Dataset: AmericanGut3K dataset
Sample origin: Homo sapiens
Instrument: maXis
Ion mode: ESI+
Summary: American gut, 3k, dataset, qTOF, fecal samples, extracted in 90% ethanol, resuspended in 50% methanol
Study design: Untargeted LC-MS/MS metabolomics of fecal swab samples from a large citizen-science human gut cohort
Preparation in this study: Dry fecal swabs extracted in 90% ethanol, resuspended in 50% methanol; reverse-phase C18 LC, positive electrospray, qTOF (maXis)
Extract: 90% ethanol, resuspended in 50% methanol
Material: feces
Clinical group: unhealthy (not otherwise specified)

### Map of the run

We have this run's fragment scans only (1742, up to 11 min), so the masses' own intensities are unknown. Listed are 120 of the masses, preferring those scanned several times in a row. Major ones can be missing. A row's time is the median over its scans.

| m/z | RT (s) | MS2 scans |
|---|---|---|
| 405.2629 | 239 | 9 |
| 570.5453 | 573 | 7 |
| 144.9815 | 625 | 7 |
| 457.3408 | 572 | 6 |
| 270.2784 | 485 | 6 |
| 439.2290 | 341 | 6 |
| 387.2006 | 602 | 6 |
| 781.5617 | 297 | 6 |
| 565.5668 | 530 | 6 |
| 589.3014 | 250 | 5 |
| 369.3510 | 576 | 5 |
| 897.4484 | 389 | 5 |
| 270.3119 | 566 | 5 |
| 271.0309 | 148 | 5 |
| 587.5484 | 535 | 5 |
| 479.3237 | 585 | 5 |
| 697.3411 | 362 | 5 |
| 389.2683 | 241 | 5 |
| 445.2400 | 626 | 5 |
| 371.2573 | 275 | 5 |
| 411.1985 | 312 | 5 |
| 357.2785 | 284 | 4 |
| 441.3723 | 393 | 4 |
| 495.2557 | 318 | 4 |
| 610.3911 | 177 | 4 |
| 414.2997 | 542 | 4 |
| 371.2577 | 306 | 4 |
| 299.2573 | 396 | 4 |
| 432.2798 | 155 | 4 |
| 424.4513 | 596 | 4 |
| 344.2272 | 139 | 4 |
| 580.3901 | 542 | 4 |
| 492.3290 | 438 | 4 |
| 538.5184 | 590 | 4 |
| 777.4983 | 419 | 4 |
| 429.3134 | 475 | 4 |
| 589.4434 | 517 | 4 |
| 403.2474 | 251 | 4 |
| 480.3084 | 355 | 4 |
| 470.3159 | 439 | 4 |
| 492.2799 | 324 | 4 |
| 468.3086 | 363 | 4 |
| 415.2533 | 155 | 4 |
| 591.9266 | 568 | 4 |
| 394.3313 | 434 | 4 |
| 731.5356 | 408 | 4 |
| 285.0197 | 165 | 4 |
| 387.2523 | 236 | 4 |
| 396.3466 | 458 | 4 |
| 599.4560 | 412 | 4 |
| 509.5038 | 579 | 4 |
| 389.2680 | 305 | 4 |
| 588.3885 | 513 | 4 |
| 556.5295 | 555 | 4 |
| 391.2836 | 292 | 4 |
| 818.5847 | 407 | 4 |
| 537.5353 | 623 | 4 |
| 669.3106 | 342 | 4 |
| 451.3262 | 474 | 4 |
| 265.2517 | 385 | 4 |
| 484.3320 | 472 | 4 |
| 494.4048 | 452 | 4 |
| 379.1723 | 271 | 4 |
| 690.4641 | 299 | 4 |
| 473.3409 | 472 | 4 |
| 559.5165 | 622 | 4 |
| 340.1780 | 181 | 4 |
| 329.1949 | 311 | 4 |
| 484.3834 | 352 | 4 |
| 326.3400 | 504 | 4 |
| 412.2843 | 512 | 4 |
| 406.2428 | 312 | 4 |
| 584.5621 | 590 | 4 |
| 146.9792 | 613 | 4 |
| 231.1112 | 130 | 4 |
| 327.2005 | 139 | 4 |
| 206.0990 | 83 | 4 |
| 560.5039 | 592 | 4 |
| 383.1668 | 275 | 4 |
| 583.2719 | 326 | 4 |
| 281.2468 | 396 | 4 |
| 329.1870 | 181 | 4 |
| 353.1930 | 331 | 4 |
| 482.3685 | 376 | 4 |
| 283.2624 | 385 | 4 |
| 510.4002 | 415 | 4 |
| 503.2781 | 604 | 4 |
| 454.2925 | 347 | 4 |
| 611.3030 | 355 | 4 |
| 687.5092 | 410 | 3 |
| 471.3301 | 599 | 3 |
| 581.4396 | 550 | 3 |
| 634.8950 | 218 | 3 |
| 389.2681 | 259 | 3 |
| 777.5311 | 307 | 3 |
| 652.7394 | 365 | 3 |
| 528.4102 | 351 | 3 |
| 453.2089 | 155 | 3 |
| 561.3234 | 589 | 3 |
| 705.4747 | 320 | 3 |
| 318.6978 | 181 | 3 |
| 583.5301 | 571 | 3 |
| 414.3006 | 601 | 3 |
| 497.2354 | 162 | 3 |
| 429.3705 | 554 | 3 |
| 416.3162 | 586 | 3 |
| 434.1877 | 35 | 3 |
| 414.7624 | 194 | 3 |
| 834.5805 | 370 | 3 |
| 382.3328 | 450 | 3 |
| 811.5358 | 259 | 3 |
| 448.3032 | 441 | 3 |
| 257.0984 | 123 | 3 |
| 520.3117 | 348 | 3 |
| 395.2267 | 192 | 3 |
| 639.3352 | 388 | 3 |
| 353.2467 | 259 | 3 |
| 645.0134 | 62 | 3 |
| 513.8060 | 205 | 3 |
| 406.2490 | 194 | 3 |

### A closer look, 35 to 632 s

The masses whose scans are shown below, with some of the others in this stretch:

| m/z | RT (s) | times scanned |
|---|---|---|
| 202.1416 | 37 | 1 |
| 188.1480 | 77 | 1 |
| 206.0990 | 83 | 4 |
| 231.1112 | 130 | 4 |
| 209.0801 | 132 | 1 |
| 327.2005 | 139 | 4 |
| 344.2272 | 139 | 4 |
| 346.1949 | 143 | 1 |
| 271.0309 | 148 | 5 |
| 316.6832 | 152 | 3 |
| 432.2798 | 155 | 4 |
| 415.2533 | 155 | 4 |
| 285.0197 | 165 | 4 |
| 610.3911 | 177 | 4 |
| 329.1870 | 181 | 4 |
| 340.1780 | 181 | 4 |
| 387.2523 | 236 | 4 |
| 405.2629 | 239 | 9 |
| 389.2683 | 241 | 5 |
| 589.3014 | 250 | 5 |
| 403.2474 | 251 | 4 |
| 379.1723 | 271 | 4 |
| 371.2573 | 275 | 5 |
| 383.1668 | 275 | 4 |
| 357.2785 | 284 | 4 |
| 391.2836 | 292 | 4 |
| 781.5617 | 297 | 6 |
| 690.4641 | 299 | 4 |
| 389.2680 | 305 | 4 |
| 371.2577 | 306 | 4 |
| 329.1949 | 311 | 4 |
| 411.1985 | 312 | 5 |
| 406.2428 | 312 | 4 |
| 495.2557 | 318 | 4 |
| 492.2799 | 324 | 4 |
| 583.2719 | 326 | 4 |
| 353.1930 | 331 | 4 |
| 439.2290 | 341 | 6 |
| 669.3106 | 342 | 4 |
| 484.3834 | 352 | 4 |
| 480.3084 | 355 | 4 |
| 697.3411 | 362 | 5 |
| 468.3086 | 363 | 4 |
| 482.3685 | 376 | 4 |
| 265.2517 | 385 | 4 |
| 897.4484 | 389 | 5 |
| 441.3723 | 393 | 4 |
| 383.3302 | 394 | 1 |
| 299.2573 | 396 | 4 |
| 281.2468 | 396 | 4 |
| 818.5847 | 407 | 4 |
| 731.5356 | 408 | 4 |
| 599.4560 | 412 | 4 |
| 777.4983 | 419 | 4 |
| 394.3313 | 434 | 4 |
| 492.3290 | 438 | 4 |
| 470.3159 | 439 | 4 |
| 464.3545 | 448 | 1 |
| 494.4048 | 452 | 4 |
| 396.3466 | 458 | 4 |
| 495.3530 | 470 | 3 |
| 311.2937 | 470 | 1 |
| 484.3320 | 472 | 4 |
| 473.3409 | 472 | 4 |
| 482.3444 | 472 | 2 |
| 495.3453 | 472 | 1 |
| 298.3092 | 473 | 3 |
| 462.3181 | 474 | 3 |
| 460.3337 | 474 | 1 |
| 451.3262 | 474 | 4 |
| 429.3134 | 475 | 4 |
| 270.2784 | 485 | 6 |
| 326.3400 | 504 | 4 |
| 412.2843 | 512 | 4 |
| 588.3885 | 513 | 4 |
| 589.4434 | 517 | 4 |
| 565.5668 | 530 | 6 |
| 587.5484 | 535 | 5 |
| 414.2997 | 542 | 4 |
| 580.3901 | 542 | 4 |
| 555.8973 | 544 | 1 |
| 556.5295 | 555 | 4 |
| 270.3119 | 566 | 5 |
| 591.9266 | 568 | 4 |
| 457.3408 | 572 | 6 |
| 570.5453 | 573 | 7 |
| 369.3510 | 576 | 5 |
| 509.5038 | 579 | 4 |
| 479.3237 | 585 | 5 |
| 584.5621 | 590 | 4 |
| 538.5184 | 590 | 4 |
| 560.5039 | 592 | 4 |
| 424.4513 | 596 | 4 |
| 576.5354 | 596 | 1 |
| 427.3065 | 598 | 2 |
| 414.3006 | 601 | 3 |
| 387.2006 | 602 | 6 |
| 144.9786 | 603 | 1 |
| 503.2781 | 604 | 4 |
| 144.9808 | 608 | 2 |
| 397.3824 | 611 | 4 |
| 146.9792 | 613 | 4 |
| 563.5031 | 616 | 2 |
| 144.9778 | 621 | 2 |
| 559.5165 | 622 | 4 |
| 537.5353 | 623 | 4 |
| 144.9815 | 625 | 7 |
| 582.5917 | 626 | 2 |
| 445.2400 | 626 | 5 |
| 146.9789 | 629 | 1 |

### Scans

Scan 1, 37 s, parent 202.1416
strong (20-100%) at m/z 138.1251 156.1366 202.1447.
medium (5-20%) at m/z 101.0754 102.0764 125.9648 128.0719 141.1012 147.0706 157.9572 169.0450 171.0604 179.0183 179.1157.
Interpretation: Precursor loses CH2O2 + H2O to 138.1251. No formula scored well. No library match.

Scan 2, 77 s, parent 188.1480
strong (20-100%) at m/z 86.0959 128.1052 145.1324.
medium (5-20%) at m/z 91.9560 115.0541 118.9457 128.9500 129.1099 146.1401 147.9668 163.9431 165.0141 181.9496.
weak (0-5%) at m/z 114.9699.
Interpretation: Small ions: 86.0959 C5H12N+. No formula scored well. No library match.

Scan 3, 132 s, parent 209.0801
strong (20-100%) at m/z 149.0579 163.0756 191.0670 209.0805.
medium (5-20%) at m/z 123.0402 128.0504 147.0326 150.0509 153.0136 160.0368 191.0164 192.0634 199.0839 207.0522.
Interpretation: C11H13O4+; most likely C11H12O4 as [M+H]+. No structure assigned.

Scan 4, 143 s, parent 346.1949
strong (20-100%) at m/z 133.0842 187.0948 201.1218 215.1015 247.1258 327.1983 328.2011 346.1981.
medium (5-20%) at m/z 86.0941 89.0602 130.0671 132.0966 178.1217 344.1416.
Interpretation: Best ion formula, uncertain: C15H28N3O6+. A better scan would help confirm this.
Candidates for C15H27N3O6 [M+H]+, with the chance of each: Leu-Asp-Val, CC(C)CC(N)C(=O)NC(CC(=O)O)C(=O)NC(C(=O)O)C(C)C (0.14); Ile-Asp-Val, CCC(C)C(N)C(=O)NC(CC(=O)O)C(=O)NC(C(=O)O)C(C)C (0.05); Val-Asp-Leu, CC(C)CC(NC(=O)C(CC(=O)O)NC(=O)C(N)C(C)C)C(=O)O (0.05); Asp-Val-Leu, CC(C)CC(NC(=O)C(NC(=O)C(N)CC(=O)O)C(C)C)C(=O)O (0.03); Val-Asp-Ile, CCC(C)C(NC(=O)C(CC(=O)O)NC(=O)C(N)C(C)C)C(=O)O (0.03); other (0.70)
Peak formulas, by exact mass: 133.0842 C6H13O3+; 178.1217 C11H16NO+; 187.0948 C9H15O4+; 201.1218 C9H17N2O3+; 215.1015 C9H15N2O4+; 247.1258 C10H19N2O5+ (C5H9NO lost); 346.1981 precursor

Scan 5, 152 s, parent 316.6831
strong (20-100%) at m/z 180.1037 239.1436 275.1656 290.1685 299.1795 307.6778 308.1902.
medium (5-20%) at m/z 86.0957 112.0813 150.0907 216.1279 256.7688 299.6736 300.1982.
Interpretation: Small ions: 86.0957 C5H12N+. No formula scored well. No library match.

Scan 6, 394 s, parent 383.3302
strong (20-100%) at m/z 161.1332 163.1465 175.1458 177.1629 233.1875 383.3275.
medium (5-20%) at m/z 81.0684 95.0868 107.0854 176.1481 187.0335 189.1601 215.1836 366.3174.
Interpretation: The ion is C27H43O+.

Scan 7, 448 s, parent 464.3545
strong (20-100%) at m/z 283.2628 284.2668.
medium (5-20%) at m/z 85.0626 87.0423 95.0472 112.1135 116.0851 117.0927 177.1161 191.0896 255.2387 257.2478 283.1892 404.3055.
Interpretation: Best ion formula, uncertain: C24H50NO7+. A better scan would help confirm this.

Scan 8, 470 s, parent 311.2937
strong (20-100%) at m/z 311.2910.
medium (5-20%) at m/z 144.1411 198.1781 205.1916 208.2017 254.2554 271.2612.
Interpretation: Best ion formula, uncertain: C20H39O2+. A better scan would help confirm this.

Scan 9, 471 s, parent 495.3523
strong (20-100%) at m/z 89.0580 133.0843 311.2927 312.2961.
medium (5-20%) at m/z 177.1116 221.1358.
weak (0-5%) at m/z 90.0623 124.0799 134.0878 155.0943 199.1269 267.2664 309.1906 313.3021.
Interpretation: Best ion formula, uncertain: C24H52N2O6P+. A better scan would help confirm this.
Peak formulas, by exact mass: 311.2927 C20H39O2+

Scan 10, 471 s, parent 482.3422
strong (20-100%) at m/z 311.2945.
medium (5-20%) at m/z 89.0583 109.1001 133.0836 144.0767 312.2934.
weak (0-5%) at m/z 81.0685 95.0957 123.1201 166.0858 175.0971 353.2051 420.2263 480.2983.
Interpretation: Small ions: 109.1001 C8H13+, 89.0583 C4H9O2+. No formula scored well. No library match.

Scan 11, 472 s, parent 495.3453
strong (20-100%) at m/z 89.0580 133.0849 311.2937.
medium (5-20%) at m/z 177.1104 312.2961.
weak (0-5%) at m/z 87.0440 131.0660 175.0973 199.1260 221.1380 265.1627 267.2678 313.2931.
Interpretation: Best ion formula, uncertain: C32H47O4+. A better scan would help confirm this.
Peak formulas, by exact mass: 311.2937 C20H39O2+

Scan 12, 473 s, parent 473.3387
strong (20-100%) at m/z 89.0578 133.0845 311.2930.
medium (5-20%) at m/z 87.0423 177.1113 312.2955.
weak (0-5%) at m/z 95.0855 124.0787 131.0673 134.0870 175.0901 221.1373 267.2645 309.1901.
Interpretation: Best ion formula, uncertain: C28H45N2O4+. A better scan would help confirm this.
Peak formulas, by exact mass: 267.2645 C18H35O+; 311.2930 C20H39O2+

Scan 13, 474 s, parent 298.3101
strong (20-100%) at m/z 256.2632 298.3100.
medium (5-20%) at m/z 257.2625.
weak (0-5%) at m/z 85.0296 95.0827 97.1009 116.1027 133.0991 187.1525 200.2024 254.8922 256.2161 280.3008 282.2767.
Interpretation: [M+H]+ of C19H39NO; a weak lead is N-ethylheptadecanamide, CCCCCCCCCCCCCCCCC(=O)NCC or something close to it. Class: Fatty Acyls. A better scan would help confirm this.
Peak formulas, by exact mass: 97.1009 C7H13+; 256.2632 C16H34NO+ (C3H6 lost); 282.2767 C18H36NO+ (CH4 lost); 298.3100 precursor

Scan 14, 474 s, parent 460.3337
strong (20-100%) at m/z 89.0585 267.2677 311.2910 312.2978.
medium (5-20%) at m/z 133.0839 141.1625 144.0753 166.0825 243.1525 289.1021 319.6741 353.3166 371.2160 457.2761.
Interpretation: Small ions: 144.0753 C5H10N3O2+, 141.1625 C10H21+, 89.0585 C4H9O2+. No formula scored well. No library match.

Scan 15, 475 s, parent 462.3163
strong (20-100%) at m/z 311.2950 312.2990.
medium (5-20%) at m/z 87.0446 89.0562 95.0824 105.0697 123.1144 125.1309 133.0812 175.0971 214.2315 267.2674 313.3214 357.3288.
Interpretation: Small ions: 125.1309 C9H17+, 105.0697 C8H9+. No formula scored well. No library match.

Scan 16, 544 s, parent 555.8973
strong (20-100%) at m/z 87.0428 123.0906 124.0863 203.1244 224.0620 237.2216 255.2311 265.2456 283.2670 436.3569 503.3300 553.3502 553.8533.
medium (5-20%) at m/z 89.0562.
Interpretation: Small ions: 123.0906 C7H11N2+, 87.0428 C4H7O2+. No formula scored well. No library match.

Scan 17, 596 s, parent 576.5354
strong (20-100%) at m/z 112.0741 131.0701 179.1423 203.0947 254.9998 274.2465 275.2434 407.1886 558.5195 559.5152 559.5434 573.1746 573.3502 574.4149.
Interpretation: The ion is C37H70NO3+. A better scan would help confirm this.

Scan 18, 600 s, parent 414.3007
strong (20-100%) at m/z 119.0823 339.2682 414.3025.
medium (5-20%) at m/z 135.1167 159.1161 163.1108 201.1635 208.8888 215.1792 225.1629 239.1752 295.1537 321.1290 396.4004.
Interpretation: Precursor loses C2H5NO2 to 339.2682. Small ions: 163.1108 C11H15O+, 159.1161 C12H15+, 135.1167 C10H15+. No formula scored well. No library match.

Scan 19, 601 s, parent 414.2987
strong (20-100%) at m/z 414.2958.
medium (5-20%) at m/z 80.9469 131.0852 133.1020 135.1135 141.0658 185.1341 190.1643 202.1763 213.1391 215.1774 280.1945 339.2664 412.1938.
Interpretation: The ion is C26H40NO3+. A better scan would help confirm this.

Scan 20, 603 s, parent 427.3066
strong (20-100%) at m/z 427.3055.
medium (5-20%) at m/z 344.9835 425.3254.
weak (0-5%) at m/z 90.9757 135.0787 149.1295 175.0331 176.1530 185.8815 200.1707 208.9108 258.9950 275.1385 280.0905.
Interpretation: Best ion formula, uncertain: C25H39N4O2+. A better scan would help confirm this.

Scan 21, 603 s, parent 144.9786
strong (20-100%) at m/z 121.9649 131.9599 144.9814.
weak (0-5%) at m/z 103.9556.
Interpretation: Likely inorganic or metal-containing ion.

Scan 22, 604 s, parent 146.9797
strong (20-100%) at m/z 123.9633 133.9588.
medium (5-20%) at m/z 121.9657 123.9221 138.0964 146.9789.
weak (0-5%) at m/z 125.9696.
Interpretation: Likely inorganic or metal-containing ion.

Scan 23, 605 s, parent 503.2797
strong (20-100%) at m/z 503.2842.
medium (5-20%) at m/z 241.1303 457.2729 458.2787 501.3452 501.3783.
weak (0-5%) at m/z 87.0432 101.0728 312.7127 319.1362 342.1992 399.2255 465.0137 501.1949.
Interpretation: Precursor loses CH2O2 to 457.2729. Small ions: 87.0432 C4H7O2+. No formula scored well. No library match.

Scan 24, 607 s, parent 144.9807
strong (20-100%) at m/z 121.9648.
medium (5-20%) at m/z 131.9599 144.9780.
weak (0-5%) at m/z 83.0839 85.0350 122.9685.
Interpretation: Likely inorganic or metal-containing ion.

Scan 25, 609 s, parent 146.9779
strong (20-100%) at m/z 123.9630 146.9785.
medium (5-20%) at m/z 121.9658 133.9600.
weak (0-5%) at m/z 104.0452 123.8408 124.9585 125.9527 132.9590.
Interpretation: Likely inorganic or metal-containing ion.

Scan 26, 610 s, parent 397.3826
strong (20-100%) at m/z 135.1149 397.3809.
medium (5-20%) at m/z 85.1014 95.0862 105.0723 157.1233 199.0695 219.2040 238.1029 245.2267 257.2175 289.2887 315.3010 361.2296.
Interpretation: Best ion formula, uncertain: C29H49+.

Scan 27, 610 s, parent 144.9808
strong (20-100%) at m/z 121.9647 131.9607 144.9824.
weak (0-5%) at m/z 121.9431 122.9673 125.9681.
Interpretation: Likely inorganic or metal-containing ion.

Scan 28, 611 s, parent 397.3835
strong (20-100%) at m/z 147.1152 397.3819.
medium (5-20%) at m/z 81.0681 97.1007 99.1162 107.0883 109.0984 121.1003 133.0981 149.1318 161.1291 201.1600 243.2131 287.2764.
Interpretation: Best ion formula, uncertain: C29H49+.

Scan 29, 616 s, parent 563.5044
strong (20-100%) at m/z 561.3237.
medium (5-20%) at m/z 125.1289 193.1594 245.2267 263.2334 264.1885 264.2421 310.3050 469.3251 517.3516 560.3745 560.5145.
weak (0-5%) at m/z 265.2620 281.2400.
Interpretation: The ion is C36H67O4+. A better scan would help confirm this. Much of the strong signal is not assigned to this ion.

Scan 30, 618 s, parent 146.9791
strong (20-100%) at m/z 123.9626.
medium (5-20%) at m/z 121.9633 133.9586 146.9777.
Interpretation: Likely inorganic or metal-containing ion.

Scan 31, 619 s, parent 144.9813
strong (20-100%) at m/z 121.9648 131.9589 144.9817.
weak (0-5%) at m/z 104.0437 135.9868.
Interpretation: Best ion formula, uncertain: C2H7ClO3P+. A better scan would help confirm this. Much of the strong signal is not assigned to this ion.

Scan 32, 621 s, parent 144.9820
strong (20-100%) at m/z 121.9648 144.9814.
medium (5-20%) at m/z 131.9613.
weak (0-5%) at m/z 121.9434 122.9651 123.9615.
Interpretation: Likely inorganic or metal-containing ion.

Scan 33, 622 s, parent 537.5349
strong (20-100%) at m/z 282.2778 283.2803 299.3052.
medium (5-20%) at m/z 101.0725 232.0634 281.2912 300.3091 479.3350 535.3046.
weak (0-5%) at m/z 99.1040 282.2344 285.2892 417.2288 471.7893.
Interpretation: C34H69N2O2+; most likely C34H68N2O2 as [M+H]+. No structure assigned. A better scan would help confirm this.
Candidates for C34H68N2O2 [M+H]+, with the chance of each: N-[2-(hexadecanoylamino)ethyl]hexadecanamide, CCCCCCCCCCCCCCCC(=O)NCCNC(=O)CCCCCCCCCCCCCCC (0.45); other (0.55)
Peak formulas, by exact mass: 281.2912 C18H37N2+; 282.2778 C18H36NO+; 299.3052 C18H39N2O+

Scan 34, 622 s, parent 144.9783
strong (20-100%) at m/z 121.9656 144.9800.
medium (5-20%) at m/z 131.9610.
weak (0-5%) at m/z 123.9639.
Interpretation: Likely inorganic or metal-containing ion. A better scan would help confirm this.

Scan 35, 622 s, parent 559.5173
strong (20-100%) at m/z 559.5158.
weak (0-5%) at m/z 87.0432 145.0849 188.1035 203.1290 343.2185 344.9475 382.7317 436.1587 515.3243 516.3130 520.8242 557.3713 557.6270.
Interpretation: Appears at about the same time as scan 33, and the two masses fit one molecule, C34H68N2O2, as [M+H]+ there and [M+Na]+ here. That would make the ion C34H68N2NaO2+.

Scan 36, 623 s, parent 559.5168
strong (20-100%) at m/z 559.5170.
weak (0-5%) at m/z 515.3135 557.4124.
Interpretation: Elutes with scan 33, and together they fit one molecule, C34H68N2O2, as [M+H]+ there and [M+Na]+ here. So this ion is probably C34H68N2NaO2+.

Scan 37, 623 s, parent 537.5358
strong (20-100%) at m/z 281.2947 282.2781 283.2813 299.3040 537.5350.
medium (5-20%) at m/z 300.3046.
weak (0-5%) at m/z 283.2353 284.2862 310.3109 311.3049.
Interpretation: [M+H]+ of C34H68N2O2; a weak lead is N-[2-(hexadecanoylamino)ethyl]hexadecanamide, CCCCCCCCCCCCCCCC(=O)NCCNC(=O)CCCCCCCCCCCCCCC or something close to it.
Peak formulas, by exact mass: 281.2947 C18H37N2+; 282.2781 C18H36NO+; 299.3040 C18H39N2O+; 537.5350 precursor

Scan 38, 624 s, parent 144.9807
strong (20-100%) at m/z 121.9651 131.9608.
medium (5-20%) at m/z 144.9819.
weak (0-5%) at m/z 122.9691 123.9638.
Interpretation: Likely inorganic or metal-containing ion.

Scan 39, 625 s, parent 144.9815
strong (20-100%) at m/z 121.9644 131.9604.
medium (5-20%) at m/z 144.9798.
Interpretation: Likely inorganic or metal-containing ion.

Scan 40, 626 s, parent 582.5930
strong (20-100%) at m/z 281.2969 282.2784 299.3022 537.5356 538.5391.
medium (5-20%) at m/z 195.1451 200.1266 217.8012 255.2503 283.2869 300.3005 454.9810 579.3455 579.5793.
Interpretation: Best ion formula, uncertain: C36H76N3O2+. A better scan would help confirm this.

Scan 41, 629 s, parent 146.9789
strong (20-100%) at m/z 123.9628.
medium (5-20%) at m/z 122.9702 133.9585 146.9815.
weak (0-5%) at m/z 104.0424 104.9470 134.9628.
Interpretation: Likely inorganic or metal-containing ion.

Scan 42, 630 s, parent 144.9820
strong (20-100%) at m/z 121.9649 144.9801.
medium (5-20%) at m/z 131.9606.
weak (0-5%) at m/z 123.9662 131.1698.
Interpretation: Likely inorganic or metal-containing ion.

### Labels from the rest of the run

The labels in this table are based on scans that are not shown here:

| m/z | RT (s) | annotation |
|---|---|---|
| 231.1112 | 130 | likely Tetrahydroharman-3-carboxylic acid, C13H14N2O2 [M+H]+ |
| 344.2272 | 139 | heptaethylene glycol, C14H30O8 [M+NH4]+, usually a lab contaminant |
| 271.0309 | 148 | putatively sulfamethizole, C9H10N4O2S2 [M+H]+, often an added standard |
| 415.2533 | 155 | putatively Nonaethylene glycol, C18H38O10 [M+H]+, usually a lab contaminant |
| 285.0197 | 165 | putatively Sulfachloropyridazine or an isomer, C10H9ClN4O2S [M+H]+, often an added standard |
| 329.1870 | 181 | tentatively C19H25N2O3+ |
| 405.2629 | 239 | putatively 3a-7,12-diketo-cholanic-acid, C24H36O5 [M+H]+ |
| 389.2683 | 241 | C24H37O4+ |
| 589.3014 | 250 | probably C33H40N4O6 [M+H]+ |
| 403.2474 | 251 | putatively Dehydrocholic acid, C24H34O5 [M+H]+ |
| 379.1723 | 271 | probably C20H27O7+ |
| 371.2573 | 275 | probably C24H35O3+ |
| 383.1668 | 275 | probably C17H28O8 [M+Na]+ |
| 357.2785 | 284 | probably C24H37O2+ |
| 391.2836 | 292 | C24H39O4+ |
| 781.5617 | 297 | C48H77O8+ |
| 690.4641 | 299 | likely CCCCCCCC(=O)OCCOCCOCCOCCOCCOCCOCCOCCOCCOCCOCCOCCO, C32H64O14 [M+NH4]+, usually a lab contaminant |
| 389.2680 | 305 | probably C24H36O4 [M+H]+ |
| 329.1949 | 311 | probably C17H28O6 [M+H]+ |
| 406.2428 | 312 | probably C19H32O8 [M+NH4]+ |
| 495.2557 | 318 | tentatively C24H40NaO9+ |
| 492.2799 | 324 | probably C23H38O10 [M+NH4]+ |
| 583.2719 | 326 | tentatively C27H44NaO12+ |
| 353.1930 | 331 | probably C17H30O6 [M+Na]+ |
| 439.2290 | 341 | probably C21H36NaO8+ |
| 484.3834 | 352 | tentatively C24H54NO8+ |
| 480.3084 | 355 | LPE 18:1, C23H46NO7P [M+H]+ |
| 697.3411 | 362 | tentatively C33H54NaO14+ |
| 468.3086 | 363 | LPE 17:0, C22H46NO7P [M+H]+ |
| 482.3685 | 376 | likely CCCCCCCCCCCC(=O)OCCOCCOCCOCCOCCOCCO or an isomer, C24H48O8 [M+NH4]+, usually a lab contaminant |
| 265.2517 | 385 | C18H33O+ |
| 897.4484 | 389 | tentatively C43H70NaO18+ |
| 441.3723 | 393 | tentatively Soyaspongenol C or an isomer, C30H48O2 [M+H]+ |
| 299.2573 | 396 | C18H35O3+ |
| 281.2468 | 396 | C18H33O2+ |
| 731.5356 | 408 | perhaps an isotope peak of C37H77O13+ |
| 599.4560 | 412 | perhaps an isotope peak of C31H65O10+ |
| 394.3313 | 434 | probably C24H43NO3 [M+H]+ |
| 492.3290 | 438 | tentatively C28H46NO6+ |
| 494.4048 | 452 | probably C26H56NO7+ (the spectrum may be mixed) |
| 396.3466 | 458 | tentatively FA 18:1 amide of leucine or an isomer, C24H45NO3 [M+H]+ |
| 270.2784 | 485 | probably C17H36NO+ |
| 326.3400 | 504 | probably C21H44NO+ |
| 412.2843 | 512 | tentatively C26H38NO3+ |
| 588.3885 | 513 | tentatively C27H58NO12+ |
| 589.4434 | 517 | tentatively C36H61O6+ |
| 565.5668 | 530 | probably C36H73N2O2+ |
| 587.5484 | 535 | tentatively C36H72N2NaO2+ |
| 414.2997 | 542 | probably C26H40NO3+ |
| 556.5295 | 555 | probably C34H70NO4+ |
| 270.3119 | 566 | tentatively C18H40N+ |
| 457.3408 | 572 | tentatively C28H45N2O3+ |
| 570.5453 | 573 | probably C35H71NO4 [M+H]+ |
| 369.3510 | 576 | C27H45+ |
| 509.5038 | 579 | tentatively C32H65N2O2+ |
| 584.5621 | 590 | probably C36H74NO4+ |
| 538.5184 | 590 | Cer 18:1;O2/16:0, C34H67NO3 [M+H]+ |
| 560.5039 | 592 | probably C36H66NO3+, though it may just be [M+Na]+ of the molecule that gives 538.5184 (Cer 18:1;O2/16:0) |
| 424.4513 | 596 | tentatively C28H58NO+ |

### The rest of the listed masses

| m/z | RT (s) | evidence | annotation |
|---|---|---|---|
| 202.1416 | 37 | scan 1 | unlabelled |
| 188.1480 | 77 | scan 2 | unlabelled |
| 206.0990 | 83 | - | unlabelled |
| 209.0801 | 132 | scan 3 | probably C11H12O4 [M+H]+ |
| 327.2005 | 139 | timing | probably [M+H]+ of the molecule that gives 344.2272 (heptaethylene glycol), usually a lab contaminant |
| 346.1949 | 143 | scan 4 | tentatively C15H28N3O6+ |
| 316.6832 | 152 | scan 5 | unlabelled |
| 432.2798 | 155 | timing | probably [M+NH4]+ of the molecule that gives 415.2533 (putatively Nonaethylene glycol), usually a lab contaminant |
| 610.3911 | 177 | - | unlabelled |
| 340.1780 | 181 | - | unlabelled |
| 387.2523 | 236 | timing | probably [M+H-H2O]+ of the molecule that gives 405.2629 (putatively 3a-7,12-diketo-cholanic-acid) |
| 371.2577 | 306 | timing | probably [M+H-H2O]+ of the molecule that gives 389.2680 (C24H36O4) |
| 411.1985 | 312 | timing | probably [M+Na]+ of the molecule that gives 406.2428 (C19H32O8) |
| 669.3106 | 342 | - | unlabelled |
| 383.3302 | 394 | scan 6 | probably C27H43O+ |
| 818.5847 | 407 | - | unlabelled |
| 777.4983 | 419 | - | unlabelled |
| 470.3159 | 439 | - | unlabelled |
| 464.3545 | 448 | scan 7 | tentatively C24H50NO7+ |
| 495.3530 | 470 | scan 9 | tentatively C24H52N2O6P+ |
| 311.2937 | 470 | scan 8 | tentatively C20H39O2+ |
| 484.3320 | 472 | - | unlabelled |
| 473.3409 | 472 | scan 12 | tentatively C28H45N2O4+ |
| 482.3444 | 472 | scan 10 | unlabelled |
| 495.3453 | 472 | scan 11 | tentatively C32H47O4+ |
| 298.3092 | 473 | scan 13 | tentatively N-ethylheptadecanamide or an isomer, C19H39NO [M+H]+, usually a lab contaminant |
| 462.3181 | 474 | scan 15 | unlabelled |
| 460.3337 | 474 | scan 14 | unlabelled |
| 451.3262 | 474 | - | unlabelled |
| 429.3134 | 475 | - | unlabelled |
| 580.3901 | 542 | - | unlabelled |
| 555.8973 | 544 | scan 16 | unlabelled |
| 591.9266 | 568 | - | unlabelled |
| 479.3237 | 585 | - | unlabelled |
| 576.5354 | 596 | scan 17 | probably C37H70NO3+ |
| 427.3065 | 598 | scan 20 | tentatively C25H39N4O2+ |
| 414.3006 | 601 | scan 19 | probably C26H40NO3+ |
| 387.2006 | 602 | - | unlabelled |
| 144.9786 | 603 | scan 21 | probably an inorganic or metal-containing ion |
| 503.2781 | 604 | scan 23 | unlabelled |
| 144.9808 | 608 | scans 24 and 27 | probably an inorganic or metal-containing ion |
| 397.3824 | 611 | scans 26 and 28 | tentatively C29H49+ |
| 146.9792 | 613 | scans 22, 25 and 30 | probably an inorganic or metal-containing ion |
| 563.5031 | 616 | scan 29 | probably C36H67O4+ (the spectrum may be mixed) |
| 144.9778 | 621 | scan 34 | probably an inorganic or metal-containing ion |
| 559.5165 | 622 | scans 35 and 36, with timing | probably [M+Na]+ of the molecule that gives 537.5353 (tentatively N-[2-(hexadecanoylamino)ethyl]hexadecanamide or an isomer), usually a lab contaminant |
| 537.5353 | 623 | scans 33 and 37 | tentatively N-[2-(hexadecanoylamino)ethyl]hexadecanamide or an isomer, C34H68N2O2 [M+H]+, usually a lab contaminant |
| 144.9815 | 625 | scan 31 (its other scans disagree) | tentatively C2H7ClO3P+ (the spectrum may be mixed) |
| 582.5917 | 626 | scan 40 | tentatively C36H76N3O2+ |
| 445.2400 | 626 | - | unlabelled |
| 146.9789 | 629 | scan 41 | probably an inorganic or metal-containing ion |

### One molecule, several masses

- At 139 s, 2 masses probably come from one molecule, heptaethylene glycol (C14H30O8), usually a lab contaminant: 344.2272 [M+NH4]+ and 327.2005 [M+H]+.
- At 155 s, 2 masses probably come from one molecule, putatively Nonaethylene glycol (C18H38O10), usually a lab contaminant: 415.2533 [M+H]+ and 432.2798 [M+NH4]+.
- At 239 s, 2 masses probably come from one molecule, putatively 3a-7,12-diketo-cholanic-acid (C24H36O5): 405.2629 [M+H]+ and 387.2523 [M+H-H2O]+.
- At 305 s, 2 masses probably come from one molecule, C24H36O4: 389.2680 [M+H]+ and 371.2577 [M+H-H2O]+.
- At 312 s, 2 masses probably come from one molecule, C19H32O8: 406.2428 [M+NH4]+ and 411.1985 [M+Na]+.
- At 623 s, 2 masses probably come from one molecule, tentatively N-[2-(hexadecanoylamino)ethyl]hexadecanamide or an isomer (C34H68N2O2), usually a lab contaminant: 537.5353 [M+H]+ and 559.5165 [M+Na]+.